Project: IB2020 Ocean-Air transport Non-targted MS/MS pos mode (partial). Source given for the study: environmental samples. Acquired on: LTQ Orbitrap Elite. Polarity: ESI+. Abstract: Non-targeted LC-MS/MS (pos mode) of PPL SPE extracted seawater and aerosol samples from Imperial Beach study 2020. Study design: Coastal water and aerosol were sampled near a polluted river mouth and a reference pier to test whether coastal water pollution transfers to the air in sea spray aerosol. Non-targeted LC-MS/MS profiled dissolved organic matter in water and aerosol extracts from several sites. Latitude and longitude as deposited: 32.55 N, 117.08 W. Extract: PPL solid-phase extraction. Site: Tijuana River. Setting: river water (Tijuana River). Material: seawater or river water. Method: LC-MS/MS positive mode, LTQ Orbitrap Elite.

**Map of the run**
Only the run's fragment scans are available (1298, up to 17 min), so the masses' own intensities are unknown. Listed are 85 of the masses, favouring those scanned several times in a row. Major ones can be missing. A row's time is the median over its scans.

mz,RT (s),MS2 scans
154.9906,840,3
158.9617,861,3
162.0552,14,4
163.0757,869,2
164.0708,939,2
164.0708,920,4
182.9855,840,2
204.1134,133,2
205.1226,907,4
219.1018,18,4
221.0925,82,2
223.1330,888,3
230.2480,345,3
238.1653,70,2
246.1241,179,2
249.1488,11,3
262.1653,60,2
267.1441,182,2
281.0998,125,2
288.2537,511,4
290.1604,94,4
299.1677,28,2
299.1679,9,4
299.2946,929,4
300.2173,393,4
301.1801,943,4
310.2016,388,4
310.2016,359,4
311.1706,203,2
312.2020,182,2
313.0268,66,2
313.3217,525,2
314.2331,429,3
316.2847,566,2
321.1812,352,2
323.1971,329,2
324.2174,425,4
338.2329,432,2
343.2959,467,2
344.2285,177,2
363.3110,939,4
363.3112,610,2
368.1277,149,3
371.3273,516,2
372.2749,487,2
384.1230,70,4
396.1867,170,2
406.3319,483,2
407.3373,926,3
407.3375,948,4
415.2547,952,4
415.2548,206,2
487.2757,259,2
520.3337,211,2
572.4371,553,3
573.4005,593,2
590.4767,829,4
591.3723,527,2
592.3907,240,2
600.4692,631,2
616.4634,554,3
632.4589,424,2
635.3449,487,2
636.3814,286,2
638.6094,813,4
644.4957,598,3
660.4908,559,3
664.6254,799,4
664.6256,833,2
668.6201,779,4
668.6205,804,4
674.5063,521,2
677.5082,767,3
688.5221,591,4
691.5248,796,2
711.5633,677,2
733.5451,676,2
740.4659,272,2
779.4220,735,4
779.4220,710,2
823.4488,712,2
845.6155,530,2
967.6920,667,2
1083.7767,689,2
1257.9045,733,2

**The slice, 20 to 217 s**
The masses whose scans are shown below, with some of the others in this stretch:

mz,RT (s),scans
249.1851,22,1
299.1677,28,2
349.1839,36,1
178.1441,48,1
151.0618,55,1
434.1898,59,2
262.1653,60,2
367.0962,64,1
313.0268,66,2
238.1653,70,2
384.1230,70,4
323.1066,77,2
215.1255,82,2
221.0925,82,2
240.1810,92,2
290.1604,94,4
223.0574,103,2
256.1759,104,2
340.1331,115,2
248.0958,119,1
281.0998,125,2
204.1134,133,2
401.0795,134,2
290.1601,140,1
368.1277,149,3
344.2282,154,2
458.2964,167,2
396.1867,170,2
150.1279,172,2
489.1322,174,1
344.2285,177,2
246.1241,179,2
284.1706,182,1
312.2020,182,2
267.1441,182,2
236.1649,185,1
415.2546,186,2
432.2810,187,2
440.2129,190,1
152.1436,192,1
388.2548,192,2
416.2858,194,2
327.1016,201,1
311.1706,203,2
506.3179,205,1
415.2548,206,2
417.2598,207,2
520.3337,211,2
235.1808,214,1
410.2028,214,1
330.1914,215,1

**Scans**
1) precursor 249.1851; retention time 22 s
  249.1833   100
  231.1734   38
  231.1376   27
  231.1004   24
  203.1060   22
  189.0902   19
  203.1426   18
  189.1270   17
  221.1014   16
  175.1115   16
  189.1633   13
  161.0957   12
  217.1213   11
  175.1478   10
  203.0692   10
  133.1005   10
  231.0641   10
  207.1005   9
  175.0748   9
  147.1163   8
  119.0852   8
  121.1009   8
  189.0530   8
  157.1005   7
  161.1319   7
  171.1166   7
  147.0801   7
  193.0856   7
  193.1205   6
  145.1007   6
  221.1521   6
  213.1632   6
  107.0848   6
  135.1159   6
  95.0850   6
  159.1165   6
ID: Neutral losses: H2O to 231.1734, C2H6O to 203.1426, C4H8 to 193.1205, C2H4O2 to 189.1633. Tentative composition C16H25O2+. May be an in-source fragment. (p = 0.79)

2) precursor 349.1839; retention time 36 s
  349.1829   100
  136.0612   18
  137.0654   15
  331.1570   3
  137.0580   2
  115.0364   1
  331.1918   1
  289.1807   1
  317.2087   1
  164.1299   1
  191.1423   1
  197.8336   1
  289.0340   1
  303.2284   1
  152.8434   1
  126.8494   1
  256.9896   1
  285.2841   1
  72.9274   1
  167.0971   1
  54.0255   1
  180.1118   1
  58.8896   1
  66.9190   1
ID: Tentative composition C14H30NaO8+. Another ion of the same compound would help confirm this.

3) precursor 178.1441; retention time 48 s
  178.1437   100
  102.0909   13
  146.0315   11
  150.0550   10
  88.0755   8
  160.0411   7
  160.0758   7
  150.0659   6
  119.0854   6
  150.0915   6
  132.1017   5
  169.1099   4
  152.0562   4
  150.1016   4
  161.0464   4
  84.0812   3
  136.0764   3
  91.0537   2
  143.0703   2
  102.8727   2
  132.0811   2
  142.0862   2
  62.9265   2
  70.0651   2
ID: Neutral losses: C2H6O to 132.1017. C8H20NO3+; most likely C8H19NO3 as [M+H]+. No structure assigned.

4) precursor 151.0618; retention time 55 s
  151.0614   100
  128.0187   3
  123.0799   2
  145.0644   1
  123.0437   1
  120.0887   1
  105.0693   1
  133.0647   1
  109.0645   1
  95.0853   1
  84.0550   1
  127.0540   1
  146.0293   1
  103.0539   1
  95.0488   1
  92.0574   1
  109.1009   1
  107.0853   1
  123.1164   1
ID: By mass alone: 123.0437 C7H7O2+, 109.0645 C7H9O+, 105.0693 C8H9+, 103.0539 C8H7+, 84.0550 C3H6N3+. No formula scored well. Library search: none.

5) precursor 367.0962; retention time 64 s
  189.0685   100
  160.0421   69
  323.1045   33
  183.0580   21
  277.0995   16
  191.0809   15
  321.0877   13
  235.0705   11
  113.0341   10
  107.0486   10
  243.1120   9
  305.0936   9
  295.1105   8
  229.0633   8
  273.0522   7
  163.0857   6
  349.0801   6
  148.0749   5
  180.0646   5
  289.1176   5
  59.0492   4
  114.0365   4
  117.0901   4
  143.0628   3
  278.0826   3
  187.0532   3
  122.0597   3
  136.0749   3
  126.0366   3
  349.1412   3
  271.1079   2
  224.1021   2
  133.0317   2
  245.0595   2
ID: Neutral losses: CO2 to 323.1045. Assigned product ions: 323.1045 C15H19N2O4S+, 183.0580 C8H11N2OS+, 160.0421 C6H10NO2S+. C16H19N2O6S+; most likely C16H18N2O6S as [M+H]+. No structure assigned. (p = 0.89)

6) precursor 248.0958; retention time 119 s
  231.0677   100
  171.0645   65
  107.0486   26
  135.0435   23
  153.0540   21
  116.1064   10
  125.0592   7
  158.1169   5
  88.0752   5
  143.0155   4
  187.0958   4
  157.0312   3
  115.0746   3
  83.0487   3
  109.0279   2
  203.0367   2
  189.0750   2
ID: Neutral losses: NH3 to 231.0677. Fragments: 231.0677 C10H15O4S+, 171.0645 C8H11O4+. Tentative composition C10H18NO4S+. (p = 0.77)

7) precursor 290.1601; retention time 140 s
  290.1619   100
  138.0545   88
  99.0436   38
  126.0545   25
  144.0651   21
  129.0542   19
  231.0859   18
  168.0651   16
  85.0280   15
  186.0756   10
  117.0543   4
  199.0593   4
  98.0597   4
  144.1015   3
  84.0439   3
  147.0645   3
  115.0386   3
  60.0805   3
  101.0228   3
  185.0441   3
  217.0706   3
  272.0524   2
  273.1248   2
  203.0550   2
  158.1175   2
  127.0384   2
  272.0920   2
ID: Neutral losses: C3H9N to 231.0859. By mass alone: 144.0651 C6H10NO3+, 129.0542 C6H9O3+, 126.0545 C6H8NO2+, 99.0436 C5H7O2+, 85.0280 C4H5O2+. No formula scored well. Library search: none.

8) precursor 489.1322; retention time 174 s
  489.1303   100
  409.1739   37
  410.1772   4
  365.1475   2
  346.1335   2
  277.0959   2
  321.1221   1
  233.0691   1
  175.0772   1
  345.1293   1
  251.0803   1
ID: Neutral losses: SO3 to 409.1739. No formula scored well. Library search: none.

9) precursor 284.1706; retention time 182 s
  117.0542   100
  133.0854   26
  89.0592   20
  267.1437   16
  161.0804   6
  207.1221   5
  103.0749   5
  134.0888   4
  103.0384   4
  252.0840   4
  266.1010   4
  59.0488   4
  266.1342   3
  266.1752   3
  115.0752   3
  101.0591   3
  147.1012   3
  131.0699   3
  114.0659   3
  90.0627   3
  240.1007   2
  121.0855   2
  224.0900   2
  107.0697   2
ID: C11H26NO7+; most likely C11H22O7 as [M+NH4]+. No structure assigned. (p = 0.96)

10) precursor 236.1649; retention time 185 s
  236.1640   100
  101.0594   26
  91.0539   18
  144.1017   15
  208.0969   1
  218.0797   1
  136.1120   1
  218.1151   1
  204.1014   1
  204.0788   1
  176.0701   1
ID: Assigned ions: 144.1017 C7H14NO2+, 101.0594 C5H9O2+, 91.0539 C7H7+. Composition C14H22NO2+; not identified further. (p = 0.99).
Ranked candidates: benzyl-(4-methoxy-4-oxobutyl)-dimethylazanium, COC(=O)CCC[N+](C)(C)Cc1ccccc1 as [M]+, p=24%; 5-(1-phenylpropan-2-ylamino)pentanoic acid, CC(Cc1ccccc1)NCCCCC(=O)O as [M+H]+, p=5%; something else, p=71%

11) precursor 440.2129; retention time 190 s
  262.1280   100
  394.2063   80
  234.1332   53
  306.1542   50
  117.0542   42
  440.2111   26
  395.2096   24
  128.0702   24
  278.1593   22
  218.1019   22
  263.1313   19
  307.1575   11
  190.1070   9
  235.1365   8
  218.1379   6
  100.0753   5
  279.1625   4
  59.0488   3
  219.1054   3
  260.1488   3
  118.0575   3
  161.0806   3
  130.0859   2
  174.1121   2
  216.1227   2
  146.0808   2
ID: Peaks explained: 394.2063 C17H32NO9+, 262.1280 C11H20NO6+, 234.1332 C10H20NO5+. C18H34NO11+; most likely C18H33NO11 as [M+H]+. No structure assigned. (p = 0.93)

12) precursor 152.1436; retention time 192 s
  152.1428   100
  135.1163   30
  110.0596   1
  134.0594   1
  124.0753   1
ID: Composition C10H18N+; not identified further. (p = 1.00)

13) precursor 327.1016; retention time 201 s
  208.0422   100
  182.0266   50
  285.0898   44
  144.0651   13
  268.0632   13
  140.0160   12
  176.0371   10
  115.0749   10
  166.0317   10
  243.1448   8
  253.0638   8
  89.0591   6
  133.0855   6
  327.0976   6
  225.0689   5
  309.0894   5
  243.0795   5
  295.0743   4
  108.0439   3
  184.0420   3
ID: Assigned ions: 285.0898 C12H17N2O4S+, 208.0422 C10H10NO2S+, 182.0266 C8H8NO2S+, 144.0651 C6H10NO3+. C14H19N2O5S+; most likely C14H18N2O5S as [M+H]+. No structure assigned. (p = 0.97). Class: Carboxylic acids and derivatives.
Ranked candidates for C14H18N2O5S [M+H]+: COC(=O)C(CSc1cc(NC(C)=O)ccc1O)NC(C)=O (in silico), p=22%; something else, p=78%

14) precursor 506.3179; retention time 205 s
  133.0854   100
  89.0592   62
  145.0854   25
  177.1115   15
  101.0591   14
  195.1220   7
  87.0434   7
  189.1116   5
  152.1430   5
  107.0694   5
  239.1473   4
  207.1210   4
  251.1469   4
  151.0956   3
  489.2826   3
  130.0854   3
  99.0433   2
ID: Peaks explained: 177.1115 C8H17O4+, 145.0854 C7H13O3+, 133.0854 C6H13O3+, 89.0592 C4H9O2+. C21H48NO12+; most likely C21H44O12 as [M+NH4]+. No structure assigned. (p = 0.99).
Ranked candidates for C21H44O12 [M+NH4]+: OCCOCCOCCOCCOCCOCC(O)COCCOCCOCCOCCO (in silico), p=6%; OCCOCCOCCOCCOCCOCCOCC(O)COCCOCCOCCO (in silico), p=6%; something else, p=88%

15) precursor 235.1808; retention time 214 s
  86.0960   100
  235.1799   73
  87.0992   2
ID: C14H23N2O+; most likely C14H22N2O as [M+H]+. No structure assigned. (p = 0.99)

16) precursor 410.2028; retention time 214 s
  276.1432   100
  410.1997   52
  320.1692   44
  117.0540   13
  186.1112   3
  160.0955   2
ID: Fragments: 320.1692 C14H26NO7+, 276.1432 C12H22NO6+, 117.0540 C5H9O3+. Tentative composition C17H32NO10+. (p = 0.61)

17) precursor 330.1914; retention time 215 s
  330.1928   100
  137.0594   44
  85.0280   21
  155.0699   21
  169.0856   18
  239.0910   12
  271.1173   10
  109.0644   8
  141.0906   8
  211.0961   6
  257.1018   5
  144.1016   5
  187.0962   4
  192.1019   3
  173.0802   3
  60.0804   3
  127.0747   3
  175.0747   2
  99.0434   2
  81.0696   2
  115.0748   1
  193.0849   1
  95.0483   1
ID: Assigned ions: 137.0594 C8H9O2+, 85.0280 C4H5O2+. Lipid: CAR 9:2;O2 (C16H27NO6, [M+H]+).

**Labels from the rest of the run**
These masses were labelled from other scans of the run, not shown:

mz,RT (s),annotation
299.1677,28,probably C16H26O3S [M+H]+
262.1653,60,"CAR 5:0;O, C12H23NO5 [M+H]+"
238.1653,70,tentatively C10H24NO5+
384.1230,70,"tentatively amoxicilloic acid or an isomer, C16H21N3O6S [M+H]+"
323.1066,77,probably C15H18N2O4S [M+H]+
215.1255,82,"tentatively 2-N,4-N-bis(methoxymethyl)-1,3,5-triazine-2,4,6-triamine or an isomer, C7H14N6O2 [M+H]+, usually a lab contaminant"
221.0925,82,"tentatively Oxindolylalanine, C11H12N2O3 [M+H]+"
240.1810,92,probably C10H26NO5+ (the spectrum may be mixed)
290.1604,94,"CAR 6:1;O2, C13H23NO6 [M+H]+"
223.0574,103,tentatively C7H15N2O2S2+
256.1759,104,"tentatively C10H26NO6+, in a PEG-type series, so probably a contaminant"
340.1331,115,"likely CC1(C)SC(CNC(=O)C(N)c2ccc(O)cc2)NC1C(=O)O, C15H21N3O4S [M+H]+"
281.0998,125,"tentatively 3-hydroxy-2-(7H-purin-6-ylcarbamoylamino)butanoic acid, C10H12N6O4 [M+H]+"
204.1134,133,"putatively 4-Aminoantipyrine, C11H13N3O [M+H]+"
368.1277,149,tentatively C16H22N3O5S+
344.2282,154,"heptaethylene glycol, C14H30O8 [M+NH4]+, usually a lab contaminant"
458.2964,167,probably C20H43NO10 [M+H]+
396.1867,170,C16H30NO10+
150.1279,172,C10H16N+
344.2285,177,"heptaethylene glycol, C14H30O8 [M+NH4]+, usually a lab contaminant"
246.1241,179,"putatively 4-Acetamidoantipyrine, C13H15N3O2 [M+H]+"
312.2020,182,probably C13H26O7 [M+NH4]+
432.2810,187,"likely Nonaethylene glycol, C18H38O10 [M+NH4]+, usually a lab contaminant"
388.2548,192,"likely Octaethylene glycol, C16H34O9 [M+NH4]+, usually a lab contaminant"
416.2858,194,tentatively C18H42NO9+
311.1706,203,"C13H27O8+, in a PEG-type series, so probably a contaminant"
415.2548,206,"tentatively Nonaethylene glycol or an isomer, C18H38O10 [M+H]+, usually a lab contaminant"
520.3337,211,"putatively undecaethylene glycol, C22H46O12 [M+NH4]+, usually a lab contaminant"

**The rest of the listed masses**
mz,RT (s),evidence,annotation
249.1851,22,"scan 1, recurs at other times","tentatively C16H25O2+ (perhaps background, or a peak's tail)"
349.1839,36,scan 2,tentatively C14H30NaO8+
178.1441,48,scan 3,probably C8H19NO3 [M+H]+
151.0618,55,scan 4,unknown
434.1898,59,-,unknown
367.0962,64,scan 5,probably C16H18N2O6S [M+H]+
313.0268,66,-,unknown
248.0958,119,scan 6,tentatively C10H18NO4S+
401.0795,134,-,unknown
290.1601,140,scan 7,unknown
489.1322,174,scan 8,unknown
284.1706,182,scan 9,probably C11H22O7 [M+NH4]+
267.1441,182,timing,probably [M+H]+ of the molecule that gives 284.1706 (C11H22O7)
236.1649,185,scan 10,C14H22NO2+
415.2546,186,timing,"probably [M+H]+ of the molecule that gives 432.2810 (likely Nonaethylene glycol), usually a lab contaminant"
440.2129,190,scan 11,probably C18H33NO11 [M+H]+
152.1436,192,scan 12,C10H18N+
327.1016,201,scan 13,probably C14H18N2O5S [M+H]+
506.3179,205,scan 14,probably C21H44O12 [M+NH4]+
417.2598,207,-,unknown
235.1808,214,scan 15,probably C14H22N2O [M+H]+
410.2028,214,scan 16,tentatively C17H32NO10+
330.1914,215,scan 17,"CAR 9:2;O2, C16H27NO6 [M+H]+"

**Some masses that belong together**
- At 182 s, 2 masses probably come from one molecule, C11H22O7: 284.1706 [M+NH4]+ and 267.1441 [M+H]+.
- At 187 s, 2 masses probably come from one molecule, likely Nonaethylene glycol (C18H38O10), usually a lab contaminant: 432.2810 [M+NH4]+ and 415.2546 [M+H]+.